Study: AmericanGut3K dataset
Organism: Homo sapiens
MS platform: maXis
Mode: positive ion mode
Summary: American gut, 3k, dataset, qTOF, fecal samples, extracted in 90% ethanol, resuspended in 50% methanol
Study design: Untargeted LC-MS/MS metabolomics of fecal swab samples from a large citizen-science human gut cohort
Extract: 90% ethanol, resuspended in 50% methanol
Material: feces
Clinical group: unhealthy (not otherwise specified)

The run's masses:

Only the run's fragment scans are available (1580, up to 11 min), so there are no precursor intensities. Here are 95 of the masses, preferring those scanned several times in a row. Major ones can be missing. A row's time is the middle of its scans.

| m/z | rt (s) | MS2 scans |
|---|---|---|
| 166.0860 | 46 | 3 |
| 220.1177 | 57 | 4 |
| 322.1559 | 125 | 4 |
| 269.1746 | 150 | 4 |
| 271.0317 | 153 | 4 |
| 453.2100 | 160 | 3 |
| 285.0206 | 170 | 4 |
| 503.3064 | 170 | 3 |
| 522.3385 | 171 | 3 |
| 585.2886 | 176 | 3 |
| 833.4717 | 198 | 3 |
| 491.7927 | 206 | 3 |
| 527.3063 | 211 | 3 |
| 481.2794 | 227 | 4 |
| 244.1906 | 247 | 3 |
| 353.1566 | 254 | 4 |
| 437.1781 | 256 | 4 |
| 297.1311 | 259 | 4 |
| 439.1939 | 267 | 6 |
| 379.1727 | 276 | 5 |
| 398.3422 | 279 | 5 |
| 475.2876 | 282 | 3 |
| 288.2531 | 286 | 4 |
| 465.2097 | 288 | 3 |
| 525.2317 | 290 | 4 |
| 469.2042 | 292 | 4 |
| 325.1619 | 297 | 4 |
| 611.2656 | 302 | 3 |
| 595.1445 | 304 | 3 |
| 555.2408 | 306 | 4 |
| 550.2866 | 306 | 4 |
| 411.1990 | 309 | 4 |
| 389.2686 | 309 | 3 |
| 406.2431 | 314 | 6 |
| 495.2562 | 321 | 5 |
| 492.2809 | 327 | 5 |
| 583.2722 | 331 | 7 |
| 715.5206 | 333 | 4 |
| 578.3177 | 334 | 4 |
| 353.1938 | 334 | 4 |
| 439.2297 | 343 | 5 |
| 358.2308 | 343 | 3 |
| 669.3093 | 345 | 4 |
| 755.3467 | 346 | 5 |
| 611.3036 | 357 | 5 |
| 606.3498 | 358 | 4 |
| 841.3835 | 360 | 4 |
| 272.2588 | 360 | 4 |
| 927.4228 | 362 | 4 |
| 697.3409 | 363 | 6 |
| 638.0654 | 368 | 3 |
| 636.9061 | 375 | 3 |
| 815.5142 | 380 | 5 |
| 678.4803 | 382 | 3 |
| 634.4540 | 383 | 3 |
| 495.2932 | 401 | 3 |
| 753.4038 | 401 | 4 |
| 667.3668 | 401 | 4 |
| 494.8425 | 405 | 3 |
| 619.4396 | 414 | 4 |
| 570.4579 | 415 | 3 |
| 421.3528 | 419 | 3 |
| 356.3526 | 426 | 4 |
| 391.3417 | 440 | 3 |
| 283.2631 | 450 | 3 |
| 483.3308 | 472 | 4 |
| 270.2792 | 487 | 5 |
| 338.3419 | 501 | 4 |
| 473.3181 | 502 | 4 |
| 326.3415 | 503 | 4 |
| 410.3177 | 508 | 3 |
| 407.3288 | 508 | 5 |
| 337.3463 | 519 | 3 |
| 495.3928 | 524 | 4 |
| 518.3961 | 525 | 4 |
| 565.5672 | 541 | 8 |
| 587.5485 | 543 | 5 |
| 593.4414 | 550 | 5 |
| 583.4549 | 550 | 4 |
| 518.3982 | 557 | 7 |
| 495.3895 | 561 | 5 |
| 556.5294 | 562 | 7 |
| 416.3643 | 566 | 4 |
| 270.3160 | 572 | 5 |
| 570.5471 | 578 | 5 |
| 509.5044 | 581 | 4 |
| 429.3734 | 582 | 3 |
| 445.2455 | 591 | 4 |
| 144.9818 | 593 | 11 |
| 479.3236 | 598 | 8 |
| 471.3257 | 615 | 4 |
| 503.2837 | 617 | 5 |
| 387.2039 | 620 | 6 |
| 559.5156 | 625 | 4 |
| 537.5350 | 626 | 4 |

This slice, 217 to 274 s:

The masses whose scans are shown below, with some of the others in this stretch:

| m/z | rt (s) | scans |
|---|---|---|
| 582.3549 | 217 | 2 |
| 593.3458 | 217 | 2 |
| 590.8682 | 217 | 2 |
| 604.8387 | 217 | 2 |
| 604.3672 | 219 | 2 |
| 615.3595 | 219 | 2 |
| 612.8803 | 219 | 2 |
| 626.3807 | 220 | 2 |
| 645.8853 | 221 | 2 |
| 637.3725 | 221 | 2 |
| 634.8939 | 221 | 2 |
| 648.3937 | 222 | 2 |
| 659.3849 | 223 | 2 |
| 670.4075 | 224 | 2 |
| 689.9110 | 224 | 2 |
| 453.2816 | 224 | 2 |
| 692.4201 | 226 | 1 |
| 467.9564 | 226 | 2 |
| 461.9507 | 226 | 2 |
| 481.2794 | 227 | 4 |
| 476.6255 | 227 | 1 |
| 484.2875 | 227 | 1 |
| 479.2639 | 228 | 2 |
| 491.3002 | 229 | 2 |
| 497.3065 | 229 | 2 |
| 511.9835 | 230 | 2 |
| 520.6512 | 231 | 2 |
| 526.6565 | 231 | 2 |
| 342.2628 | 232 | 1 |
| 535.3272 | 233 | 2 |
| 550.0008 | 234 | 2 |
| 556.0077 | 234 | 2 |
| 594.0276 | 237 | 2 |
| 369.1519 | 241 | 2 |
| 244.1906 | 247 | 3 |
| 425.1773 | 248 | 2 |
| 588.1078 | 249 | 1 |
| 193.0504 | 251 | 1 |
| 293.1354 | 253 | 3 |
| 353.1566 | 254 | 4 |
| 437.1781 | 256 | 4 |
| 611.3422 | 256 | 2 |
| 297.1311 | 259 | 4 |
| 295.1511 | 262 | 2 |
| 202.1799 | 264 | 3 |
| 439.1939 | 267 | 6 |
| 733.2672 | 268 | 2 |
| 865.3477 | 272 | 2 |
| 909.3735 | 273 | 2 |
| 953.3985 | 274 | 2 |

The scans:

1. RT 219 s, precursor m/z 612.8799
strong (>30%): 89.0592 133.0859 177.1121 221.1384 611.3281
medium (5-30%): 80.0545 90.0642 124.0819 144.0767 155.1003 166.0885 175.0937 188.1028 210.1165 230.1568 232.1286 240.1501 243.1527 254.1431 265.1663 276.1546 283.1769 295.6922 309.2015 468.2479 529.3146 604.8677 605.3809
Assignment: Fragments with one fitting formula: 133.0859 C6H13O3+, 89.0592 C4H9O2+.

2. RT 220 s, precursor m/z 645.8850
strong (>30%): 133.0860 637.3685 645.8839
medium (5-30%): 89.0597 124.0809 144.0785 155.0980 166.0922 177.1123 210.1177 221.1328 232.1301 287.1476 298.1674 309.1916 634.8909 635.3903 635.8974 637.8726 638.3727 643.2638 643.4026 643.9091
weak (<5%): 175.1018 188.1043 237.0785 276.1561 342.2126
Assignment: Fragments with one fitting formula: 133.0860 C6H13O3+, 89.0597 C4H9O2+.

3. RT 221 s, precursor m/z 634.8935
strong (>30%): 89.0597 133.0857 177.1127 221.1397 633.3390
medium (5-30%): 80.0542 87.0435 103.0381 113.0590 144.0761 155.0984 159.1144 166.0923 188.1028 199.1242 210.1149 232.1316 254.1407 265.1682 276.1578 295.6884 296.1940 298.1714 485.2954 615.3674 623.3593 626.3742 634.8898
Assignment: Fragments with one fitting formula: 144.0761 C5H10N3O2+, 103.0381 C4H7O3+, 89.0597 C4H9O2+, 87.0435 C4H7O2+.

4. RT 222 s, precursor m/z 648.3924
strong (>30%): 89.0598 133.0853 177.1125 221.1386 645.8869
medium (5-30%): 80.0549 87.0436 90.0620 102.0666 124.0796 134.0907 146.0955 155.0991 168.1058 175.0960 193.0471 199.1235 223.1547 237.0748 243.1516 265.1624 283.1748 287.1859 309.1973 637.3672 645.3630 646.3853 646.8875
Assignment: Ion formula probably C32H58NO12+. A better scan would help confirm this. Estimated probability 0.78.

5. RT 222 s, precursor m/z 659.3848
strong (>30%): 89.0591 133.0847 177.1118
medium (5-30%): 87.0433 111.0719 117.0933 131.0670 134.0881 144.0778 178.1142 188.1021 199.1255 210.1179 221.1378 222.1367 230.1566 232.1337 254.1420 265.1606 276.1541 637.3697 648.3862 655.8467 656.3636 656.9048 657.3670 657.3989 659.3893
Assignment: Fragments with one fitting formula: 89.0591 C4H9O2+, 87.0433 C4H7O2+.

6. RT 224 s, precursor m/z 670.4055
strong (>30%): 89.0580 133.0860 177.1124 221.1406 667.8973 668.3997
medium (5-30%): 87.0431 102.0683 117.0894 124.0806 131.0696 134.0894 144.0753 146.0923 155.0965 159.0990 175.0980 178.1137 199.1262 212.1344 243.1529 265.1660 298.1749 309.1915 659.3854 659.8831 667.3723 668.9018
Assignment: Ion formula probably C31H60NO14+. A better scan would help confirm this.

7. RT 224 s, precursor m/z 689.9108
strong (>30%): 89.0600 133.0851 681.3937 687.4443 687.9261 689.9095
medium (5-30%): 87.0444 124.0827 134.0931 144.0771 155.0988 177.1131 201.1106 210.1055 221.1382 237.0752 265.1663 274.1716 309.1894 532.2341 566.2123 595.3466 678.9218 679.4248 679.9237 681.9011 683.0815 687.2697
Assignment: Fragments with one fitting formula: 89.0600 C4H9O2+, 87.0444 C4H7O2+.

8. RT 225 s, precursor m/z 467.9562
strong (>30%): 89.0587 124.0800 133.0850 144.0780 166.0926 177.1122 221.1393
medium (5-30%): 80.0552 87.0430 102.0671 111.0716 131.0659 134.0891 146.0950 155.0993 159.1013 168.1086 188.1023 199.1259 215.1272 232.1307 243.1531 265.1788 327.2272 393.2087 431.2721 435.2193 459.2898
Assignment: Fragments with one fitting formula: 89.0587 C4H9O2+, 87.0430 C4H7O2+.

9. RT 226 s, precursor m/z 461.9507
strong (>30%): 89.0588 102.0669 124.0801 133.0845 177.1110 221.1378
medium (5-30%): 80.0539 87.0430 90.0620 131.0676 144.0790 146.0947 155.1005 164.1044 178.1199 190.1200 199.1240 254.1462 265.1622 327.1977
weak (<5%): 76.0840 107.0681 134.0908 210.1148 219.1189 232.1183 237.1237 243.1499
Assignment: Fragments with one fitting formula: 89.0588 C4H9O2+, 87.0430 C4H7O2+.

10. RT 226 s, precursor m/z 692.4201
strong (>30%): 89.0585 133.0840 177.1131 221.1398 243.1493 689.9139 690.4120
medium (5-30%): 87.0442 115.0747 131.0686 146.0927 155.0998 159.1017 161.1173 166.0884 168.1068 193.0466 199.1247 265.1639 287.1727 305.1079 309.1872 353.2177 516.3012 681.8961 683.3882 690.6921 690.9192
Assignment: Ion formula probably C34H62NO13+. A better scan would help confirm this.

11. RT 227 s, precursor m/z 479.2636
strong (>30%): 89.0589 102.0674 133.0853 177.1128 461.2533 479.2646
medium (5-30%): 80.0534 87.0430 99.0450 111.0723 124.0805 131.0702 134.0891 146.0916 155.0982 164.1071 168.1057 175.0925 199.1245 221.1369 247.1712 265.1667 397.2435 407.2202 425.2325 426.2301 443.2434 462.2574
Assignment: Ion formula probably C26H39O8+. Estimated probability 0.59.

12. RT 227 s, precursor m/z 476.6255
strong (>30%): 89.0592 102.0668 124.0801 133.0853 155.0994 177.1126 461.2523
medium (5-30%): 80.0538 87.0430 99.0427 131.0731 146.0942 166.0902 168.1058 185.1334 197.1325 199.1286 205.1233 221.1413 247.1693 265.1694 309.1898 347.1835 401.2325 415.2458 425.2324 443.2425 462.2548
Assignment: Fragments with one fitting formula: 89.0592 C4H9O2+, 87.0430 C4H7O2+.

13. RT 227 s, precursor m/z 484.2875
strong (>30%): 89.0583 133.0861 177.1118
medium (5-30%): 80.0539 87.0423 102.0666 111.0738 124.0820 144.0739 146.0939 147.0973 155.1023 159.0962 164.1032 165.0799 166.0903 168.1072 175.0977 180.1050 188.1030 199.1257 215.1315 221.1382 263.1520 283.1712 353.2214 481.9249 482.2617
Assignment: [M+H]+ of C20H41N3O10, probably [N-]=[N+]=NCCOCCOCCOCCOCCOCCOCCOCCOCCOCCO. Estimated probability 0.73.
Possible structures for C20H41N3O10 [M+H]+ (probability):
  [N-]=[N+]=NCCOCCOCCOCCOCCOCCOCCOCCOCCOCCO: 73%
  other: 27%

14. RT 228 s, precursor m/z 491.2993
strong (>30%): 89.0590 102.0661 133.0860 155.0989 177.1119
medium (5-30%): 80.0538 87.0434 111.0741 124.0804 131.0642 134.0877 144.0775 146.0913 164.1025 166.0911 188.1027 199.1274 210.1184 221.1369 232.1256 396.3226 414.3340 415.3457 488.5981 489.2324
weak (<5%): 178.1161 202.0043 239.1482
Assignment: Ion formula probably C28H43O7+. A better scan would help confirm this. Estimated probability 0.78.

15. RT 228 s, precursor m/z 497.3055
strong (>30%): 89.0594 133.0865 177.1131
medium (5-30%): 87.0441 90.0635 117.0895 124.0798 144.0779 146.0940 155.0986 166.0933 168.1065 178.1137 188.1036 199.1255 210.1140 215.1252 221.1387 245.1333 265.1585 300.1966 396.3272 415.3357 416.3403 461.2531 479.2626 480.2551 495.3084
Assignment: Fragments with one fitting formula: 133.0865 C6H13O3+, 89.0594 C4H9O2+, 87.0441 C4H7O2+.

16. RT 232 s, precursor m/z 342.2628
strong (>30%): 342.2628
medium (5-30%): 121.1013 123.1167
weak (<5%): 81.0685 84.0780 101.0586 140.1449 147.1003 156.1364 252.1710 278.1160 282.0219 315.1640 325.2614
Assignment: Ion formula probably C19H36NO4+. Estimated probability 0.81.

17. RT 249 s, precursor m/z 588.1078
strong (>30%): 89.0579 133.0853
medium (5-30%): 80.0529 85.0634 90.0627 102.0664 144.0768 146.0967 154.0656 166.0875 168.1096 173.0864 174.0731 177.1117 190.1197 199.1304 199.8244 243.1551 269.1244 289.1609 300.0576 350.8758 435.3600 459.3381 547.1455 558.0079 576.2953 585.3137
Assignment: Fragments with one fitting formula: 146.0967 C10H12N+.

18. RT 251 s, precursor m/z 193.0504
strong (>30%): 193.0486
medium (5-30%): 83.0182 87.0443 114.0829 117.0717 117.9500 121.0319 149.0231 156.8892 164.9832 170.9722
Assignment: Ion formula probably C10H9O4+. A better scan would help confirm this.

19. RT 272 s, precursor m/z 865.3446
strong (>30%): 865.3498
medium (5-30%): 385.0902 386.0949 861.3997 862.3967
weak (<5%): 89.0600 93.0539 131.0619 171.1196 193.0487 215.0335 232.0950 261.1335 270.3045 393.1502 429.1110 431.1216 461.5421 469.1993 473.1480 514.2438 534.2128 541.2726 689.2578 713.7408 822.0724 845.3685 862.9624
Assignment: Fragments with one fitting formula: 93.0539 C3H9O3+, 89.0600 C4H9O2+.

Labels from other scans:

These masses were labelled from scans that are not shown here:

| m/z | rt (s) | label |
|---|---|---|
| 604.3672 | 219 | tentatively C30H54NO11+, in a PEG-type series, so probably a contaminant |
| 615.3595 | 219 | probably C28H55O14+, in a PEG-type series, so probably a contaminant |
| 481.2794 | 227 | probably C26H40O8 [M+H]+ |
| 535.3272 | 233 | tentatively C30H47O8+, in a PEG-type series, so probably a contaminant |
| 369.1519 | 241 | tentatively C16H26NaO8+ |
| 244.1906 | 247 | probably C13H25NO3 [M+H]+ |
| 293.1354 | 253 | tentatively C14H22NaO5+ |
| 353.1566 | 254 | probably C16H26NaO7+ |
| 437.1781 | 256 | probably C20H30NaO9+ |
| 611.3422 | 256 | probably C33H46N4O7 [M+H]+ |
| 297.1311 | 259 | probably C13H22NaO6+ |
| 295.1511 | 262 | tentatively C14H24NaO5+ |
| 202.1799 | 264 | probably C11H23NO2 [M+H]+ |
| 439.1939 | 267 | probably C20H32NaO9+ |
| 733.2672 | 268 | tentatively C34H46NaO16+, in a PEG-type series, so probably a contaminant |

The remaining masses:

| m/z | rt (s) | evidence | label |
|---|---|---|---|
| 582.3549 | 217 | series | likely a PEG-type polymer or detergent, one of a series with steps of C2H4O |
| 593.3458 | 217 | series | likely a PEG-type polymer or detergent, one of a series with steps of C2H4O |
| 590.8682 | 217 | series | likely a PEG-type polymer or detergent, one of a series with steps of C2H4O |
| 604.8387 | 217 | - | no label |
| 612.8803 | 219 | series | likely a PEG-type polymer or detergent, one of a series with steps of C2H4O |
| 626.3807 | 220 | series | likely a PEG-type polymer or detergent, one of a series with steps of C2H4O |
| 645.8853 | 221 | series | likely a PEG-type polymer or detergent, one of a series with steps of C2H4O |
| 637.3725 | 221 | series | likely a PEG-type polymer or detergent, one of a series with steps of C2H4O |
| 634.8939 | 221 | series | likely a PEG-type polymer or detergent, one of a series with steps of C2H4O |
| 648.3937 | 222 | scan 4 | tentatively C32H58NO12+, in a PEG-type series, so probably a contaminant |
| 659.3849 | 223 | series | likely a PEG-type polymer or detergent, one of a series with steps of C2H4O |
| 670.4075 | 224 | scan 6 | tentatively C31H60NO14+, in a PEG-type series, so probably a contaminant |
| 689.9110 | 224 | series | likely a PEG-type polymer or detergent, one of a series with steps of C2H4O |
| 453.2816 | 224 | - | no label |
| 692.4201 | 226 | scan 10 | tentatively C34H62NO13+, in a PEG-type series, so probably a contaminant |
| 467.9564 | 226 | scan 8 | no label |
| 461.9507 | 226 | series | likely a PEG-type polymer or detergent, one of a series with steps of C2H4O |
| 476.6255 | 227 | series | likely a PEG-type polymer or detergent, one of a series with steps of C2H4O |
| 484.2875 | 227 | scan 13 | likely [N-]=[N+]=NCCOCCOCCOCCOCCOCCOCCOCCOCCOCCO, C20H41N3O10 [M+H]+, usually a lab contaminant |
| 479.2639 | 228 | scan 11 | tentatively C26H39O8+ |
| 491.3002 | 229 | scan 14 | tentatively C28H43O7+, in a PEG-type series, so probably a contaminant |
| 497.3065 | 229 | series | likely a PEG-type polymer or detergent, one of a series with steps of C2H4O |
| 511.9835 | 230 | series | likely a PEG-type polymer or detergent, one of a series with steps of C2H4O |
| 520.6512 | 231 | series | likely a PEG-type polymer or detergent, one of a series with steps of C2H4O |
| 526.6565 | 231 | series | likely a PEG-type polymer or detergent, one of a series with steps of C2H4O |
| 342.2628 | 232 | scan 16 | tentatively C19H36NO4+ |
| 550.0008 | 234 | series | likely a PEG-type polymer or detergent, one of a series with steps of C2H4O |
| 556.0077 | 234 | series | likely a PEG-type polymer or detergent, one of a series with steps of C2H4O |
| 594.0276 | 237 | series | likely a PEG-type polymer or detergent, one of a series with steps of C2H4O |
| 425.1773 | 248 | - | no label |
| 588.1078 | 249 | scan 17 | no label |
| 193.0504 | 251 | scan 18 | tentatively C10H9O4+ |
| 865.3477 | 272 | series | likely a PEG-type polymer or detergent, one of a series with steps of C2H4O |
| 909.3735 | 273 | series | likely a PEG-type polymer or detergent, one of a series with steps of C2H4O |
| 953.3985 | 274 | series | likely a PEG-type polymer or detergent, one of a series with steps of C2H4O |